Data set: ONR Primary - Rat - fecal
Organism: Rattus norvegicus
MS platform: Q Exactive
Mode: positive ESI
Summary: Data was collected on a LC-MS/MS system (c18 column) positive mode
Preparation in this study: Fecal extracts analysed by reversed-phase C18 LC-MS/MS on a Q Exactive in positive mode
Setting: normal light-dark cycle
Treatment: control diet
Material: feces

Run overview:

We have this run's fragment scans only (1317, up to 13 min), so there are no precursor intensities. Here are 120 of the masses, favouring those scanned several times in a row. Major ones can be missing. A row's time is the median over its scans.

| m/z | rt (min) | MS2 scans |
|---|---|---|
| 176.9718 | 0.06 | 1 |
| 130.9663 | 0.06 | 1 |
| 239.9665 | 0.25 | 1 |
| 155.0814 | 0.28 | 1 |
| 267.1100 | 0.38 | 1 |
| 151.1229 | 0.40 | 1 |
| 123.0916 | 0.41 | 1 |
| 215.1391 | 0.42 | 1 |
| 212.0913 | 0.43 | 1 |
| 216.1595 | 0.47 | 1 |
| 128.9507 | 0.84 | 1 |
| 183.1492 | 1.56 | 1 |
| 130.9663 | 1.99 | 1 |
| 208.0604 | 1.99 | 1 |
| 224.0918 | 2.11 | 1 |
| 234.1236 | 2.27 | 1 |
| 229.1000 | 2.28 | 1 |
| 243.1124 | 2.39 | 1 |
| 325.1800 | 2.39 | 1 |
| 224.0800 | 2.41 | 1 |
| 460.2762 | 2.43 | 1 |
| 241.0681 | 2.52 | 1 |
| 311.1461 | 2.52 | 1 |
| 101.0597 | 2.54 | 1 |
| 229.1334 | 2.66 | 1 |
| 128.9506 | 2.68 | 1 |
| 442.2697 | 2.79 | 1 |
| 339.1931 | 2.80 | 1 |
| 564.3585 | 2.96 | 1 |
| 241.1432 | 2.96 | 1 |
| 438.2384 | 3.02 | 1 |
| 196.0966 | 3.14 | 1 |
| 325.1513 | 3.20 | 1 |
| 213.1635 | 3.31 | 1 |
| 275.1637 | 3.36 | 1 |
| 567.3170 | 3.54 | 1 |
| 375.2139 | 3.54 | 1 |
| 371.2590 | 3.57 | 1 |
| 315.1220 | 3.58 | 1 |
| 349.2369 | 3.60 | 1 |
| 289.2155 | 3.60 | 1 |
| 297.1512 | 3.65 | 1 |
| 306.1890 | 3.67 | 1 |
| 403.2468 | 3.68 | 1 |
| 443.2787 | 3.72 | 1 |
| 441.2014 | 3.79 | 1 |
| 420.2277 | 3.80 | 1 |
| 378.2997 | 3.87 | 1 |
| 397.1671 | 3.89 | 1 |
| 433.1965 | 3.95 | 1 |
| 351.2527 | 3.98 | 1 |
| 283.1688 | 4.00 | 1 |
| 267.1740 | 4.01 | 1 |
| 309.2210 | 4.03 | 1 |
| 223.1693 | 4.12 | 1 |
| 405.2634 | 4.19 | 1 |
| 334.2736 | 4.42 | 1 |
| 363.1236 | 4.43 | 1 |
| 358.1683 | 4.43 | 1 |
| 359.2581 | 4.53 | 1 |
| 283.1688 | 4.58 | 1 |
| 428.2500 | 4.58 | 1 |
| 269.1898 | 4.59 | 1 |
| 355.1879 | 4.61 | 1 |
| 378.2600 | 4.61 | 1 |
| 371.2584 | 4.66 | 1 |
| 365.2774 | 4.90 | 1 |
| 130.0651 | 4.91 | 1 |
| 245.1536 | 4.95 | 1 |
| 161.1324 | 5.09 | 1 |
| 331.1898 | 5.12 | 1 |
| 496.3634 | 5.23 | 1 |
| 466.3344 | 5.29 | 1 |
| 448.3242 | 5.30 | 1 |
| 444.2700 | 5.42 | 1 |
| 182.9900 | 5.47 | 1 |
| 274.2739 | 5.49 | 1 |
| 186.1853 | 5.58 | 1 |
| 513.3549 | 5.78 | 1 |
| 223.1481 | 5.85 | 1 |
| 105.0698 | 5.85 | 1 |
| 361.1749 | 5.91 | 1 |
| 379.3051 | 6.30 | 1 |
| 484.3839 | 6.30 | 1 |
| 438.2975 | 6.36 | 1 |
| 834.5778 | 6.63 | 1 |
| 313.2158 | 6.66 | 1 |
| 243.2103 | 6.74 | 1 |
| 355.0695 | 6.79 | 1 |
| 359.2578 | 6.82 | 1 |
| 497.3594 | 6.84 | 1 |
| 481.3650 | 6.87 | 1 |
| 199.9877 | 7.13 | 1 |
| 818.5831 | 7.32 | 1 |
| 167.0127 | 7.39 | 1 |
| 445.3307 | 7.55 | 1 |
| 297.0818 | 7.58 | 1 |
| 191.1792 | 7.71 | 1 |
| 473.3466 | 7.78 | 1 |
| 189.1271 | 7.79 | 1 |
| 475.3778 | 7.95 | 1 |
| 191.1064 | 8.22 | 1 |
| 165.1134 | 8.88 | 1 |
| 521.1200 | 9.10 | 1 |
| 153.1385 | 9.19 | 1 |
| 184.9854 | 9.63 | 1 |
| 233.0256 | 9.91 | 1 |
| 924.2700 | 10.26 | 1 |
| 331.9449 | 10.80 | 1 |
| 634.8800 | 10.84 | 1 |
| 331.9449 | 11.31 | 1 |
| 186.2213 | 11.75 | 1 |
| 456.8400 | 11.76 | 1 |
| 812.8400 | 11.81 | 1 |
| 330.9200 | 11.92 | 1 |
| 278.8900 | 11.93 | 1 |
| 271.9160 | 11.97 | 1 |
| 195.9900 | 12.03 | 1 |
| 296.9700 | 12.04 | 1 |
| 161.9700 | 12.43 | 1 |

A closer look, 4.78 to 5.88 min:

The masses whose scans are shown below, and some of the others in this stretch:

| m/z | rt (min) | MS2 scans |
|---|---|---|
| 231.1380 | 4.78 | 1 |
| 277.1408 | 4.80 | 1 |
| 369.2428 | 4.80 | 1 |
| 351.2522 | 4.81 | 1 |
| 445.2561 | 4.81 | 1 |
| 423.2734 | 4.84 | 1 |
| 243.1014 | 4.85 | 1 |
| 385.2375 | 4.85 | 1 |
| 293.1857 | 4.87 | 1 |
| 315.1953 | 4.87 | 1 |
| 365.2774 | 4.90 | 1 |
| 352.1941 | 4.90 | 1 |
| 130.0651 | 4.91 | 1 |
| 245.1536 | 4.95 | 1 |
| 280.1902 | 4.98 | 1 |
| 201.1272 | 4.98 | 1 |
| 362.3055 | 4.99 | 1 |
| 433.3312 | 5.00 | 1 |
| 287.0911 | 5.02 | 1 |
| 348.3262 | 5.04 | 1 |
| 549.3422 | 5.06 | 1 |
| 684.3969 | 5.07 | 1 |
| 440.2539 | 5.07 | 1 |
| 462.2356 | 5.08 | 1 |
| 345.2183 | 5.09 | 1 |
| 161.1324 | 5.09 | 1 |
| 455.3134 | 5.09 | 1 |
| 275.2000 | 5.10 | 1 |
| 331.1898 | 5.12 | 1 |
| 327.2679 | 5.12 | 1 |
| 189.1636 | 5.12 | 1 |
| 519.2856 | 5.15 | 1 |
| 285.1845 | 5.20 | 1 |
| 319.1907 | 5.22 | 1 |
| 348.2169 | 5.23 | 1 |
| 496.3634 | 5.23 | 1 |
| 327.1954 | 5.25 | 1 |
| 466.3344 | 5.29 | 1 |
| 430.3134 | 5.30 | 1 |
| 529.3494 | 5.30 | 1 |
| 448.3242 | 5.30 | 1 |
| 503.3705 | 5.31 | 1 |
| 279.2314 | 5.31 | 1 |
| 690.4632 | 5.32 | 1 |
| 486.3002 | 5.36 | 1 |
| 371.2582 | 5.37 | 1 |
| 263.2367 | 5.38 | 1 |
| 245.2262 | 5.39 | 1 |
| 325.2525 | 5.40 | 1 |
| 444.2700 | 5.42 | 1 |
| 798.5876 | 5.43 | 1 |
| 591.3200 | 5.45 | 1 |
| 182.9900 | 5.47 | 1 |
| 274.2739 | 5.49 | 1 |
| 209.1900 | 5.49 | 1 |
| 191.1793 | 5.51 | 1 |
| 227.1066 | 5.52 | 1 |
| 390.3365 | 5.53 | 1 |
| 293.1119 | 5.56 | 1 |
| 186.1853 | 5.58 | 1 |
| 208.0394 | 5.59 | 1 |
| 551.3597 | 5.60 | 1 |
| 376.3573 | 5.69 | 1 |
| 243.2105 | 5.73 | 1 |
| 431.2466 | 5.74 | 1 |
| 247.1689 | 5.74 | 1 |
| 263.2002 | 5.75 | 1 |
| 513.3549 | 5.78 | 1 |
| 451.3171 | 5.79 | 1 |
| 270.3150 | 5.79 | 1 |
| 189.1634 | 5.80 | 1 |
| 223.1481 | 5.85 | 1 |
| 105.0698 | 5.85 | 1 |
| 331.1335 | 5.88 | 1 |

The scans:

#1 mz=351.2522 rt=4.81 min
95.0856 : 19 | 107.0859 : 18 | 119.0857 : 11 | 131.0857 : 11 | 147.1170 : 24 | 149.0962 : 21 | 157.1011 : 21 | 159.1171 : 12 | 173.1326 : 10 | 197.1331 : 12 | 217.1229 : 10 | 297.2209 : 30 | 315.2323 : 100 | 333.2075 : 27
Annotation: Ion C21H35O4+, likely [M+H]+ of C21H34O4; structure open. (p = 0.93).
Ranked candidates for C21H34O4 [M+H]+:
- Pregnanetriolone, CC(O)C1(O)CCC2C3CCC4CC(O)CCC4(C)C3C(=O)CC21C (0.24)
- Tetrahydrocorticosterone, CC12CC(O)C3C(CCC4CC(O)CCC43C)C1CCC2C(=O)CO (0.22)
- CC(O)C1C(O)CC2C3CCC4CC(O)CCC4(C)C3C(=O)CC21C (0.05)
- CC(=O)C1CCC2C3CCC4CC(O)CCC4(C)C3C(O)C(O)C12C (0.04)
- something else (0.45)
Peak formulas, by exact mass:
- 315.2323: C21H31O2+ loss of 2 H2O
- 297.2209: C21H29O+ loss of 3 H2O
- 173.1326: C13H17+ loss of C8H18O4
- 159.1171: C12H15+ loss of C9H20O4
- 157.1011: C12H13+
- 149.0962: C10H13O+
- 147.1170: C11H15+
- 131.0857: C10H11+
- 119.0857: C9H11+
- 107.0859: C8H11+
- 95.0856: C7H11+

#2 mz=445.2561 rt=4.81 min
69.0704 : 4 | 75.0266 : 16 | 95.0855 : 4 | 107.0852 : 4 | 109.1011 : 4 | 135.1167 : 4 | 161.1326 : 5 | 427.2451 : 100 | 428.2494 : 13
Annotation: Ion C24H38NaO6+, likely [M+Na]+ of C24H38O6; structure open. (p = 0.90).
Peak formulas, by exact mass:
- 427.2451: C24H36NaO5+ loss of H2O
- 161.1326: C12H17+
- 135.1167: C10H15+
- 109.1011: C8H13+
- 107.0852: C8H11+
- 95.0855: C7H11+
- 69.0704: C5H9+

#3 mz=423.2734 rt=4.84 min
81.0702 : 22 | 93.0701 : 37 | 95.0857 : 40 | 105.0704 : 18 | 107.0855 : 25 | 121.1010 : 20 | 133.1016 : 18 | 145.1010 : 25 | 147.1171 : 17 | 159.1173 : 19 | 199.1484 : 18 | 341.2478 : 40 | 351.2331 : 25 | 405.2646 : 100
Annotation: Elutes with scan 2, and the two masses fit one molecule, C24H38O6, as [M+Na]+ there and [M+H]+ here. So this ion is probably C24H39O6+.
Peak formulas, by exact mass:
- 405.2646: C24H37O5+ loss of H2O
- 351.2331: C24H31O2+
- 341.2478: C23H33O2+
- 199.1484: C15H19+
- 159.1173: C12H15+
- 147.1171: C11H15+
- 145.1010: C11H13+
- 133.1016: C10H13+
- 121.1010: C9H13+
- 107.0855: C8H11+
- 105.0704: C8H9+
- 95.0857: C7H11+
- 93.0701: C7H9+
- 81.0702: C6H9+

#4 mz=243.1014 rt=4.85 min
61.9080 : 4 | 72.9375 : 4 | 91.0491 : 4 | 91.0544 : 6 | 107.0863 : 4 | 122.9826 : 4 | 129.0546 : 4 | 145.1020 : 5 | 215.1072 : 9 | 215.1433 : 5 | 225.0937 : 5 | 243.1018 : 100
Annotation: Ion formula C15H15O3+; adduct and structure open. (p = 0.98).
Ranked candidates for C15H14O3 [M+H]+:
- CC1=C2OCC(C)c3ccc(C)c(c32)C(=O)C1=O (0.14)
- 3,6-dimethyl-2-propanoylnaphthalene-1,4-dione, CCC(=O)C1=C(C)C(=O)c2cc(C)ccc2C1=O (0.06)
- CC=Cc1ccc2c(=O)c(C)c(C)oc2c1C=O (0.05)
- something else (0.75)
Peak formulas, by exact mass:
- 243.1018: precursor
- 215.1072: C14H15O2+ loss of CO
- 145.1020: C11H13+ loss of C4H2O3
- 129.0546: C6H9O3+ loss of C9H6
- 107.0863: C8H11+ loss of C7H4O3
- 91.0544: C7H7+ loss of C8H8O3

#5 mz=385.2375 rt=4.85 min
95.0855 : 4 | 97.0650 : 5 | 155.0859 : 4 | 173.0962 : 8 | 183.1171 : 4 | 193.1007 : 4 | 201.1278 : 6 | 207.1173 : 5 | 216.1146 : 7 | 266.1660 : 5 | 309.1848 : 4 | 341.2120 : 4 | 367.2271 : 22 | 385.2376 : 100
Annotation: Ion formula C24H33O4+; adduct and structure open. (p = 0.99).
Peak formulas, by exact mass:
- 385.2376: precursor
- 367.2271: C24H31O3+ loss of H2O
- 341.2120: C22H29O3+ loss of C2H4O
- 309.1848: C21H25O2+ loss of C3H8O2
- 266.1660: C19H22O+•
- 216.1146: C14H16O2+•
- 207.1173: C16H15+ loss of C8H18O4
- 201.1278: C14H17O+ loss of C10H16O3
- 193.1007: C15H13+ loss of C9H20O4
- 183.1171: C14H15+
- 173.0962: C12H13O+
- 155.0859: C12H11+
- 97.0650: C6H9O+
- 95.0855: C7H11+

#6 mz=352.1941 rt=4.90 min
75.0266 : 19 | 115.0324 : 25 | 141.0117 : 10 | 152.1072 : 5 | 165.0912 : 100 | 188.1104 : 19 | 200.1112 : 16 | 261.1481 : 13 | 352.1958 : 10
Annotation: Candidate ion formulas, none certain: C19H30NO3S+, score 0.44.

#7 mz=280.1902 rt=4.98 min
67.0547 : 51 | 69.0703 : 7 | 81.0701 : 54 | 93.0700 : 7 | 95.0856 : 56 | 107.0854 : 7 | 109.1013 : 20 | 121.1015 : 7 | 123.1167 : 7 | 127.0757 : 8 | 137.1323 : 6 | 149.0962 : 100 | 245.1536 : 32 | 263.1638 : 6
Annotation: Ion formula probably C16H26NO3+. (p = 0.82).
Peak formulas, by exact mass:
- 263.1638: C16H23O3+ loss of NH3
- 245.1536: C16H21O2+ loss of H2O + NH3
- 149.0962: C10H13O+ loss of C6H13NO2
- 137.1323: C10H17+ loss of C6H9NO3
- 127.0757: C7H11O2+ loss of C9H15NO
- 123.1167: C9H15+ loss of C7H11NO3
- 121.1015: C9H13+ loss of C7H13NO3
- 109.1013: C8H13+ loss of C8H13NO3
- 107.0854: C8H11+ loss of C8H15NO3
- 95.0856: C7H11+ loss of C9H15NO3
- 93.0700: C7H9+ loss of C9H17NO3
- 81.0701: C6H9+ loss of C10H17NO3
- 69.0703: C5H9+
- 67.0547: C5H7+

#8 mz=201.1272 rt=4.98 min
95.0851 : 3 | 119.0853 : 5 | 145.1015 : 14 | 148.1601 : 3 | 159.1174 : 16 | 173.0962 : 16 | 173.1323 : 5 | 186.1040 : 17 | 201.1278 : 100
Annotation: Ion formula C14H17O+; adduct and structure open. (p = 0.95).
Peak formulas, by exact mass:
- 201.1278: precursor
- 186.1040: C13H14O+•
- 173.1323: C13H17+ loss of CO
- 173.0962: C12H13O+ loss of C2H4
- 159.1174: C12H15+ loss of C2H2O
- 145.1015: C11H13+ loss of C3H4O
- 119.0853: C9H11+ loss of C5H6O
- 95.0851: C7H11+ loss of C7H6O

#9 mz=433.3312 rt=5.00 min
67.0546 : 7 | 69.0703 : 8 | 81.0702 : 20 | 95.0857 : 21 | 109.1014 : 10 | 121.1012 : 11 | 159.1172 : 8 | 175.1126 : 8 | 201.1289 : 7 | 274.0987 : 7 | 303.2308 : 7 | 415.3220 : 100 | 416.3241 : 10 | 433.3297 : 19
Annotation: Ion formula C27H45O4+; adduct and structure open. (p = 1.00). Class: Steroids and steroid derivatives.
Peak formulas, by exact mass:
- 433.3297: precursor
- 415.3220: C27H43O3+ loss of H2O
- 303.2308: C20H31O2+ loss of C7H14O2
- 175.1126: C12H15O+
- 159.1172: C12H15+
- 121.1012: C9H13+
- 109.1014: C8H13+
- 95.0857: C7H11+
- 81.0702: C6H9+
- 69.0703: C5H9+
- 67.0546: C5H7+

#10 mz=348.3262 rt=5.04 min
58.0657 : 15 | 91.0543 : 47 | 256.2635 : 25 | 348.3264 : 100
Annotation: Ion formula C23H42NO+; adduct and structure open. (p = 1.00).
Peak formulas, by exact mass:
- 348.3264: precursor
- 256.2635: C16H34NO+ loss of C7H8
- 91.0543: C7H7+
- 58.0657: C3H8N+

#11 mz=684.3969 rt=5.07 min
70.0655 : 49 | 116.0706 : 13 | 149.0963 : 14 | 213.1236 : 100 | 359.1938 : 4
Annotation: Low-mass fragments fit 149.0963 C10H13O+, 116.0706 C5H10NO2+, 70.0655 C4H8N+.

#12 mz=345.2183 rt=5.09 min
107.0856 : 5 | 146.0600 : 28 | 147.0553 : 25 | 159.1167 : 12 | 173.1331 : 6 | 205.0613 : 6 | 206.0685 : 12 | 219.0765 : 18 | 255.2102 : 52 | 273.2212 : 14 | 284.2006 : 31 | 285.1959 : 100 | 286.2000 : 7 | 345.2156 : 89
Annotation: Ion formula probably C20H29N2O3+. This scan alone may not settle the call. (p = 0.75).
Peak formulas, by exact mass:
- 345.2156: precursor
- 285.1959: C18H25N2O+ loss of C2H4O2
- 284.2006: C19H26NO+ loss of CH3NO2
- 273.2212: C19H29O+ loss of CN2O2
- 255.2102: C19H27+ loss of CH2N2O3
- 219.0765: C11H11N2O3+ loss of C9H18
- 206.0685: C10H10N2O3+•
- 205.0613: C10H9N2O3+ loss of C10H20
- 173.1331: C13H17+ loss of C7H12N2O3
- 159.1167: C12H15+ loss of C8H14N2O3
- 147.0553: C8H7N2O+ loss of C12H22O2
- 146.0600: C9H8NO+ loss of C11H21NO2
- 107.0856: C8H11+

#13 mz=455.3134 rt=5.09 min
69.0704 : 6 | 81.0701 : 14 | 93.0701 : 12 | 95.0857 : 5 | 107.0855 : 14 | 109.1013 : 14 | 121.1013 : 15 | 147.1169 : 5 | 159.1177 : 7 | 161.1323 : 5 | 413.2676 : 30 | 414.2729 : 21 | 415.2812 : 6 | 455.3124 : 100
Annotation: Losses from the precursor: C3H6 to 413.2676. Low-mass fragments fit 161.1323 C12H17+, 147.1169 C11H15+, 121.1013 C9H13+, 109.1013 C8H13+, 107.0855 C8H11+, 95.0857 C7H11+, 93.0701 C7H9+, 81.0701 C6H9+, 69.0704 C5H9+. Candidate ion formulas, none certain: C22H48O7P+, score 0.09.

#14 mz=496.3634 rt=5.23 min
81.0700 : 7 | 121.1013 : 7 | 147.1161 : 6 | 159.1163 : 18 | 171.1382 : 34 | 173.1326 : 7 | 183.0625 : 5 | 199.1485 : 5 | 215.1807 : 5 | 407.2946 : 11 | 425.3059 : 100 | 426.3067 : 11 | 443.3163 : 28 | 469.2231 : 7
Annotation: Ion C28H50NO6+, likely [M+NH4]+ of C28H46O6; structure open. (p = 0.93).
Ranked candidates for C28H46O6 [M+NH4]+:
- CC(CC=CC(CO)CC(=O)O)C1CCC2C3C(O)CC4CC(O)CCC4(C)C3CC(O)C12C (0.17)
- something else (0.83)
Peak formulas, by exact mass:
- 443.3163: C28H43O4+ loss of 2 H2O + NH3
- 425.3059: C28H41O3+
- 407.2946: C28H39O2+
- 199.1485: C15H19+
- 173.1326: C13H17+
- 171.1382: C10H19O2+
- 159.1163: C12H15+
- 147.1161: C11H15+
- 121.1013: C9H13+
- 81.0700: C6H9+

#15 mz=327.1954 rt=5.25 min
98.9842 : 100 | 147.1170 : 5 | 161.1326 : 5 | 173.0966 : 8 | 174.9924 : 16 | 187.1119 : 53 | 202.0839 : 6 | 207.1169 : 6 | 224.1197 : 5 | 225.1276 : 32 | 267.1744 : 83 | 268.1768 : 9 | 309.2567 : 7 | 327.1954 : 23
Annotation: Ion formula C21H27O3+; adduct and structure open. (p = 1.00).
Ranked candidates:
- COC(=O)C1(C)CCCC2(C)C1=CC(=O)c1cc(C(C)C)ccc12 as [M+H]+ (0.20)
- COC(=O)C1(C)CCCC2(C)c3ccc(C(C)C)cc3C(=O)C(O)C12 as [M+H-H2O]+ (0.13)
- something else (0.67)
Peak formulas, by exact mass:
- 327.1954: precursor
- 267.1744: C19H23O+ loss of C2H4O2
- 225.1276: C16H17O+ loss of C5H10O2
- 207.1169: C16H15+ loss of C5H12O3
- 187.1119: C13H15O+ loss of C8H12O2
- 173.0966: C12H13O+ loss of C9H14O2
- 161.1326: C12H17+ loss of C9H10O3
- 147.1170: C11H15+ loss of C10H12O3

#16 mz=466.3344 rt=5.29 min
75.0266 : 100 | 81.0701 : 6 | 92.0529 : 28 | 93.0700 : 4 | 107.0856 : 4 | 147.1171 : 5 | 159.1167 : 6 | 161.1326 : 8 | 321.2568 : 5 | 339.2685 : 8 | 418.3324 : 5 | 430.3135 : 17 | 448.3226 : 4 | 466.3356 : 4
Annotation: Tentatively CSCCNC(=O)CCC(C)C1CCC2C3CCC4CC(O)CCC4(C)C3CC(O)C12C or a related isomer (C27H47NO3S, [M+H]+). (p = 0.52).
Ranked candidates for C27H47NO3S [M+H]+:
- CSCCNC(=O)CCC(C)C1CCC2C3CCC4CC(O)CCC4(C)C3CC(O)C12C (0.25)
- CSCCNC(=O)CCC(C)C1CCC2C3C(O)CC4CC(O)CCC4(C)C3CCC12C (0.19)
- something else (0.56)
Peak formulas, by exact mass:
- 466.3356: precursor
- 430.3135: C27H44NOS+ loss of 2 H2O
- 418.3324: C26H44NO3+ loss of CH4S
- 339.2685: C24H35O+
- 321.2568: C24H33+
- 161.1326: C12H17+
- 159.1167: C12H15+
- 147.1171: C11H15+
- 107.0856: C8H11+
- 93.0700: C7H9+
- 92.0529: C3H10NS+
- 81.0701: C6H9+
- 75.0266: C3H7S+

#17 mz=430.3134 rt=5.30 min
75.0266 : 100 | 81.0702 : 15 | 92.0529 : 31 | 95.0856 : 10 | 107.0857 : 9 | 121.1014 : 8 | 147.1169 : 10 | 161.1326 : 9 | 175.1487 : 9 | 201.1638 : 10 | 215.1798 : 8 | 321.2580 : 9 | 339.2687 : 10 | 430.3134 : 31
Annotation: Comes out with scan 16, and the two masses fit one molecule, C27H47NO3S, as [M+H]+ there and [M+H-2H2O]+ here. That would make the ion C27H44NOS+.
Peak formulas, by exact mass:
- 430.3134: precursor
- 339.2687: C24H35O+ loss of C3H9NS
- 321.2580: C24H33+
- 215.1798: C16H23+
- 201.1638: C15H21+
- 175.1487: C13H19+
- 161.1326: C12H17+
- 147.1169: C11H15+
- 121.1014: C9H13+
- 107.0857: C8H11+
- 95.0856: C7H11+
- 92.0529: C3H10NS+
- 81.0702: C6H9+
- 75.0266: C3H7S+

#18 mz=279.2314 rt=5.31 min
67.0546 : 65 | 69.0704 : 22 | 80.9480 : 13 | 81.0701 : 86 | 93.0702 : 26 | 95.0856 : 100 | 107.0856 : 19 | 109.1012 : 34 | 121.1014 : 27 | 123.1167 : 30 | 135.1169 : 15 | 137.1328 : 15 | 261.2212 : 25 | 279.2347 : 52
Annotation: Lipid FA 18:3 (C18H30O2, [M+H]+), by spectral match.
Peak formulas, by exact mass:
- 279.2347: precursor
- 261.2212: C18H29O+ loss of H2O
- 137.1328: C10H17+ loss of C8H14O2
- 135.1169: C10H15+ loss of C8H16O2
- 123.1167: C9H15+ loss of C9H16O2
- 121.1014: C9H13+ loss of C9H18O2
- 109.1012: C8H13+ loss of C10H18O2
- 107.0856: C8H11+ loss of C10H20O2
- 95.0856: C7H11+ loss of C11H20O2
- 93.0702: C7H9+ loss of C11H22O2
- 81.0701: C6H9+ loss of C12H22O2
- 69.0704: C5H9+
- 67.0546: C5H7+

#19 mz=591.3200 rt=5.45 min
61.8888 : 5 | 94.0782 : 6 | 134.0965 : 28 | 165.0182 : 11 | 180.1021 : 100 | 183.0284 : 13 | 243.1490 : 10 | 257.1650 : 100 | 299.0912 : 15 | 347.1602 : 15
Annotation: Ion C33H43N4O6+, likely [M+H]+ of C33H42N4O6; structure open. (p = 0.92).
Peak formulas, by exact mass:
- 347.1602: C18H23N2O5+
- 299.0912: C17H15O5+
- 257.1650: C16H21N2O+
- 243.1490: C15H19N2O+
- 183.0284: C8H7O5+
- 180.1021: C10H14NO2+
- 165.0182: C8H5O4+
- 134.0965: C9H12N+

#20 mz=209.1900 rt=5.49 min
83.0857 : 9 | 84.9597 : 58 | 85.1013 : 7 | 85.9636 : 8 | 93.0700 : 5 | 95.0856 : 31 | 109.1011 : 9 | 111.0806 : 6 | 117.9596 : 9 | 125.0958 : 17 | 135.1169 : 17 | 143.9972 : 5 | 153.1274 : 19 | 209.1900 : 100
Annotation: Ion formula C14H25O+; adduct and structure open. (p = 1.00).
Peak formulas, by exact mass:
- 209.1900: precursor
- 153.1274: C10H17O+ loss of C4H8
- 135.1169: C10H15+ loss of C4H10O
- 125.0958: C8H13O+ loss of C6H12
- 111.0806: C7H11O+ loss of C7H14
- 109.1011: C8H13+ loss of C6H12O
- 95.0856: C7H11+ loss of C7H14O
- 93.0700: C7H9+ loss of C7H16O
- 85.1013: C6H13+ loss of C8H12O
- 83.0857: C6H11+ loss of C8H14O

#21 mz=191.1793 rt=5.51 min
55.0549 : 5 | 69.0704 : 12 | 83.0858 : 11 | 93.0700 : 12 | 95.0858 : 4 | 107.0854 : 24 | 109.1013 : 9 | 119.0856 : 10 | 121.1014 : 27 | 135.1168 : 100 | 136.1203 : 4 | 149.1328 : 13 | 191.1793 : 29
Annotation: Ion formula C14H23+; adduct and structure open. (p = 1.00).
Peak formulas, by exact mass:
- 191.1793: precursor
- 149.1328: C11H17+ loss of C3H6
- 135.1168: C10H15+ loss of C4H8
- 121.1014: C9H13+ loss of C5H10
- 119.0856: C9H11+ loss of C5H12
- 109.1013: C8H13+ loss of C6H10
- 107.0854: C8H11+ loss of C6H12
- 95.0858: C7H11+ loss of C7H12
- 93.0700: C7H9+ loss of C7H14
- 83.0858: C6H11+ loss of C8H12
- 69.0704: C5H9+ loss of C9H14
- 55.0549: C4H7+ loss of C10H16

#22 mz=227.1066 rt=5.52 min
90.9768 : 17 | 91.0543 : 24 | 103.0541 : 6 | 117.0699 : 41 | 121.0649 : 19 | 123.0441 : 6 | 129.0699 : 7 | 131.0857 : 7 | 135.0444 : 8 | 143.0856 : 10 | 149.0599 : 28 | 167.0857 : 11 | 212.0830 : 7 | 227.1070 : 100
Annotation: Ion formula C15H15O2+; adduct and structure open. (p = 1.00).
Peak formulas, by exact mass:
- 227.1070: precursor
- 212.0830: C14H12O2+•
- 167.0857: C13H11+ loss of C2H4O2
- 149.0599: C9H9O2+ loss of C6H6
- 143.0856: C11H11+ loss of C4H4O2
- 135.0444: C8H7O2+ loss of C7H8
- 131.0857: C10H11+ loss of C5H4O2
- 129.0699: C10H9+ loss of C5H6O2
- 123.0441: C7H7O2+ loss of C8H8
- 121.0649: C8H9O+ loss of C7H6O
- 117.0699: C9H9+ loss of C6H6O2
- 103.0541: C8H7+ loss of C7H8O2
- 91.0543: C7H7+ loss of C8H8O2

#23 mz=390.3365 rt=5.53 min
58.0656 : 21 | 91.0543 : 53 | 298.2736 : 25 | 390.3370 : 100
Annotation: Ion C25H44NO2+, likely [M]+ of C25H44NO2; structure open. (p = 0.96).
Ranked candidates for C25H44NO2 [M]+:
- C[N+](C)(CCCCCCCCCCCCCCCC(=O)O)Cc1ccccc1 (in silico) (0.20)
- COC(=O)CCCCCCCCCCCCCC[N+](C)(C)Cc1ccccc1 (in silico) (0.03)
- something else (0.77)
Peak formulas, by exact mass:
- 390.3370: precursor
- 298.2736: C18H36NO2+ loss of C7H8
- 91.0543: C7H7+
- 58.0656: C3H8N+

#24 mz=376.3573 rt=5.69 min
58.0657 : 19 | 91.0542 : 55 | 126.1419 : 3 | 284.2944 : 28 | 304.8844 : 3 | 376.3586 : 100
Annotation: Ion C25H46NO+, likely [M]+ of C25H46NO; structure open. (p = 0.97). Class: Benzene and substituted derivatives.
Ranked candidates for C25H46NO [M]+:
- C[N+](C)(CCCCCCCCCCCCCCCCO)Cc1ccccc1 (in silico) (0.18)
- something else (0.82)
Peak formulas, by exact mass:
- 376.3586: precursor
- 284.2944: C18H38NO+ loss of C7H8
- 91.0542: C7H7+
- 58.0657: C3H8N+

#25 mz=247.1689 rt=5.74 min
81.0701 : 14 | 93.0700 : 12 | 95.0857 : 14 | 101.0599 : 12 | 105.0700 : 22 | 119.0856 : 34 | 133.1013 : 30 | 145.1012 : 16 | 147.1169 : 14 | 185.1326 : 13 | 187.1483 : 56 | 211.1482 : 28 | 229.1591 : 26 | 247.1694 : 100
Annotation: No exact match. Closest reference: 7-methylidene-10-oxo-4-propan-2-ylundec-5-enoic acid, C=C(C=CC(CCC(=O)O)C(C)C)CCC(C)=O ([M+H-H2O]+ 235.1693), shifted by +12.0000 (+C). That gives C16H23O2+. Treat the relationship as a lead only.
Peak formulas, by exact mass:
- 247.1694: precursor
- 229.1591: C16H21O+ loss of H2O
- 211.1482: C16H19+ loss of 2 H2O
- 187.1483: C14H19+ loss of C2H4O2
- 185.1326: C14H17+ loss of C2H6O2
- 147.1169: C11H15+ loss of C5H8O2
- 145.1012: C11H13+ loss of C5H10O2
- 133.1013: C10H13+ loss of C6H10O2
- 119.0856: C9H11+ loss of C7H12O2
- 105.0700: C8H9+ loss of C8H14O2
- 101.0599: C5H9O2+ loss of C11H14
- 95.0857: C7H11+ loss of C9H12O2
- 93.0700: C7H9+ loss of C9H14O2
- 81.0701: C6H9+ loss of C10H14O2

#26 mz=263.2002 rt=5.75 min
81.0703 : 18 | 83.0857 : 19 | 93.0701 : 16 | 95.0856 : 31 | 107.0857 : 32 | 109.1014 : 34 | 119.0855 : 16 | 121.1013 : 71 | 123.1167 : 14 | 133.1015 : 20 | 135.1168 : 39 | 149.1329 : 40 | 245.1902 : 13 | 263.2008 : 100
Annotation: Ion formula C17H27O2+; adduct and structure open. (p = 1.00).
Peak formulas, by exact mass:
- 263.2008: precursor
- 245.1902: C17H25O+ loss of H2O
- 149.1329: C11H17+ loss of C6H10O2
- 135.1168: C10H15+ loss of C7H12O2
- 133.1015: C10H13+ loss of C7H14O2
- 123.1167: C9H15+ loss of C8H12O2
- 121.1013: C9H13+ loss of C8H14O2
- 119.0855: C9H11+ loss of C8H16O2
- 109.1014: C8H13+ loss of C9H14O2
- 107.0857: C8H11+ loss of C9H16O2
- 95.0856: C7H11+ loss of C10H16O2
- 93.0701: C7H9+ loss of C10H18O2
- 83.0857: C6H11+ loss of C11H16O2
- 81.0703: C6H9+ loss of C11H18O2

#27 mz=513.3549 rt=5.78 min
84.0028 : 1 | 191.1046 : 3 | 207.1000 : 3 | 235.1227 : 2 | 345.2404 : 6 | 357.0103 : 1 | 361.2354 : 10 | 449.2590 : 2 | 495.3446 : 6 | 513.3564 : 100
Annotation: Ion C30H50NaO5+, likely [M+Na]+ of C30H50O5; structure open. (p = 0.96).
Peak formulas, by exact mass:
- 513.3564: precursor
- 495.3446: C30H48NaO4+ loss of H2O
- 361.2354: C20H34NaO4+ loss of C10H16O
- 345.2404: C20H34NaO3+ loss of C10H16O2
- 207.1000: C10H16NaO3+
- 191.1046: C10H16NaO2+

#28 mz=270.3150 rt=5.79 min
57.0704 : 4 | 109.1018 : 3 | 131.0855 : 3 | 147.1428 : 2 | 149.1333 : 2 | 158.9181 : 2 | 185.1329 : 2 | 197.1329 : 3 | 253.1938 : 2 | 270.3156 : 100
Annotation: Ion formula probably C18H40N+.

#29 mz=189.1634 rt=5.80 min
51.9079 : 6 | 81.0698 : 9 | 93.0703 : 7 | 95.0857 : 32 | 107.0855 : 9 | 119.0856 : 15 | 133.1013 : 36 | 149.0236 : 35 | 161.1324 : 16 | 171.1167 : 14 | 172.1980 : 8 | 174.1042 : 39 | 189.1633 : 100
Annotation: Ion formula C14H21+; adduct and structure open. This scan alone may not settle the call. (p = 0.97).
Peak formulas, by exact mass:
- 189.1633: precursor
- 161.1324: C12H17+ loss of C2H4
- 133.1013: C10H13+ loss of C4H8
- 119.0856: C9H11+ loss of C5H10
- 107.0855: C8H11+ loss of C6H10
- 95.0857: C7H11+ loss of C7H10
- 93.0703: C7H9+ loss of C7H12
- 81.0698: C6H9+ loss of C8H12

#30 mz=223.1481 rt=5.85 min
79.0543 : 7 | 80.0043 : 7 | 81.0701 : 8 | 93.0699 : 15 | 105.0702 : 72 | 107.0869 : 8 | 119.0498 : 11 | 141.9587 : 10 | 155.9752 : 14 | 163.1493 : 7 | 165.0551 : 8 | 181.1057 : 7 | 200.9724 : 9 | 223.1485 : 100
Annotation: Ion formula C17H19+; adduct and structure open. This scan alone may not settle the call. (p = 0.93).
Peak formulas, by exact mass:
- 223.1485: precursor
- 105.0702: C8H9+ loss of C9H10
- 93.0699: C7H9+ loss of C10H10
- 81.0701: C6H9+ loss of C11H10
- 79.0543: C6H7+ loss of C11H12

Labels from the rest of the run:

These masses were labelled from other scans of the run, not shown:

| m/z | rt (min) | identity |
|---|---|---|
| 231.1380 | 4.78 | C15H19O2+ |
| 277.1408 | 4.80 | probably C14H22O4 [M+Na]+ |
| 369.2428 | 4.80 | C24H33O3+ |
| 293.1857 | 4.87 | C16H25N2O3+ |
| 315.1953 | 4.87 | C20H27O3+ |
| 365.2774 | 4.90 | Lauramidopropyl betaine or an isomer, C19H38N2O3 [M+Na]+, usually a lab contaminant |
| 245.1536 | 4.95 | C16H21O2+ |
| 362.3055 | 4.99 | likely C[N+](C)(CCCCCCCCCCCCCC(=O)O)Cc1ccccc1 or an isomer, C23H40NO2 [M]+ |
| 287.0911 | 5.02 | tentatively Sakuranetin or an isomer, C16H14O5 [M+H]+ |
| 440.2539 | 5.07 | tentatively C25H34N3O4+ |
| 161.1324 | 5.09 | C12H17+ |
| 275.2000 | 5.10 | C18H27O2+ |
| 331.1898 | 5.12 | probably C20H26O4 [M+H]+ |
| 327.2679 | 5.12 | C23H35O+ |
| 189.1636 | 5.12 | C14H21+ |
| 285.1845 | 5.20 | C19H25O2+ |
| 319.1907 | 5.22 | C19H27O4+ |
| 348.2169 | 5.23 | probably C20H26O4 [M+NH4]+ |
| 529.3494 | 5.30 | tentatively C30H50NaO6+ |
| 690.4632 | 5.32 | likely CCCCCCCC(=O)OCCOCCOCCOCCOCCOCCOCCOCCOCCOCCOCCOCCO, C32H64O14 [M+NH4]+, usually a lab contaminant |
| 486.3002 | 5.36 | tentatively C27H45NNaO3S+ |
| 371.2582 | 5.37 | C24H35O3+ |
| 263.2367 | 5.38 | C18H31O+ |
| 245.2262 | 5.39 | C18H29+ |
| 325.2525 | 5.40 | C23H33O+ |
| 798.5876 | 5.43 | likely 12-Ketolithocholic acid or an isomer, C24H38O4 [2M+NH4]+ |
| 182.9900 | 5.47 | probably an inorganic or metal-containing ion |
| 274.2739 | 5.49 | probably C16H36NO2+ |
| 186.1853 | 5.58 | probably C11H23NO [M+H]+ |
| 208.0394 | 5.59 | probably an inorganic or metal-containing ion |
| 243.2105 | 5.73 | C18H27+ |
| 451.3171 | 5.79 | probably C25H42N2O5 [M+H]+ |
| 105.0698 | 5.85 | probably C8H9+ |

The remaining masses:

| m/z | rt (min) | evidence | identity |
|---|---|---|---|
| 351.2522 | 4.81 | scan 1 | probably C21H34O4 [M+H]+ |
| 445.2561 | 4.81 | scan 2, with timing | probably [M+Na]+ of the molecule that gives 423.2734 (C24H38O6) |
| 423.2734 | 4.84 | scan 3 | probably C24H38O6 [M+H]+ |
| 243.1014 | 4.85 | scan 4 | C15H15O3+ |
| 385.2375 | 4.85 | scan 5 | C24H33O4+ |
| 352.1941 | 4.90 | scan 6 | unknown |
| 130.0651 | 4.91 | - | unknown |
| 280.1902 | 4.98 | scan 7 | tentatively C16H26NO3+ |
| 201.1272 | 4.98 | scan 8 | C14H17O+ |
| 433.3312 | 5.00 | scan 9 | C27H45O4+ |
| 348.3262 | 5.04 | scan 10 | C23H42NO+ |
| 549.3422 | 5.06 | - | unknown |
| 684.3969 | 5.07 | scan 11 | unknown |
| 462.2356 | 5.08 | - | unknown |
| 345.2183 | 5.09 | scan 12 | tentatively C20H29N2O3+ |
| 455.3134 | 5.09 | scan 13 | unknown |
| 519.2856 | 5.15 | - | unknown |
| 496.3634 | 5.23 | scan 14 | probably C28H46O6 [M+NH4]+ |
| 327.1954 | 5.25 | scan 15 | C21H27O3+ |
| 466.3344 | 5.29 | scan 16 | tentatively CSCCNC(=O)CCC(C)C1CCC2C3CCC4CC(O)CCC4(C)C3CC(O)C12C or an isomer, C27H47NO3S [M+H]+ |
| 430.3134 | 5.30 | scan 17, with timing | probably [M+H-2H2O]+ of the molecule that gives 466.3344 (C27H47NO3S) |
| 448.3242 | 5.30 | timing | probably [M+H-H2O]+ of the molecule that gives 466.3344 (C27H47NO3S) |
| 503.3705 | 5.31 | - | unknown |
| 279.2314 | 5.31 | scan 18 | putatively FA 18:3, C18H30O2 [M+H]+ |
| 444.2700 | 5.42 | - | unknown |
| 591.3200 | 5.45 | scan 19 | probably C33H42N4O6 [M+H]+ |
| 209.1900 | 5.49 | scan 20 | C14H25O+ |
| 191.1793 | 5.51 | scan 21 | C14H23+ |
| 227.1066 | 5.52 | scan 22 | C15H15O2+ |
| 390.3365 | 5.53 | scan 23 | probably C25H44NO2 [M]+ |
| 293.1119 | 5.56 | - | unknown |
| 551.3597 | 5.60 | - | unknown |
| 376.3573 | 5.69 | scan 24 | probably C25H46NO [M]+ |
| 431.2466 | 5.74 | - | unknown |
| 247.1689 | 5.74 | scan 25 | C16H23O2+ |
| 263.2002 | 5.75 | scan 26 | C17H27O2+ |
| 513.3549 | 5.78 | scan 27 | probably C30H50O5 [M+Na]+ |
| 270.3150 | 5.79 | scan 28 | tentatively C18H40N+ |
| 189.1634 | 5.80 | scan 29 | probably C14H21+ |
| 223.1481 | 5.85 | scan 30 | probably C17H19+ |
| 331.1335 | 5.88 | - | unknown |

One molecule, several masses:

- At 4.84 min, 2 masses probably come from one molecule, C24H38O6: 423.2734 [M+H]+ and 445.2561 [M+Na]+.
- At 5.29 min, 3 masses probably come from one molecule, tentatively CSCCNC(=O)CCC(C)C1CCC2C3CCC4CC(O)CCC4(C)C3CC(O)C12C or an isomer (C27H47NO3S): 466.3344 [M+H]+, 448.3242 [M+H-H2O]+ and 430.3134 [M+H-2H2O]+.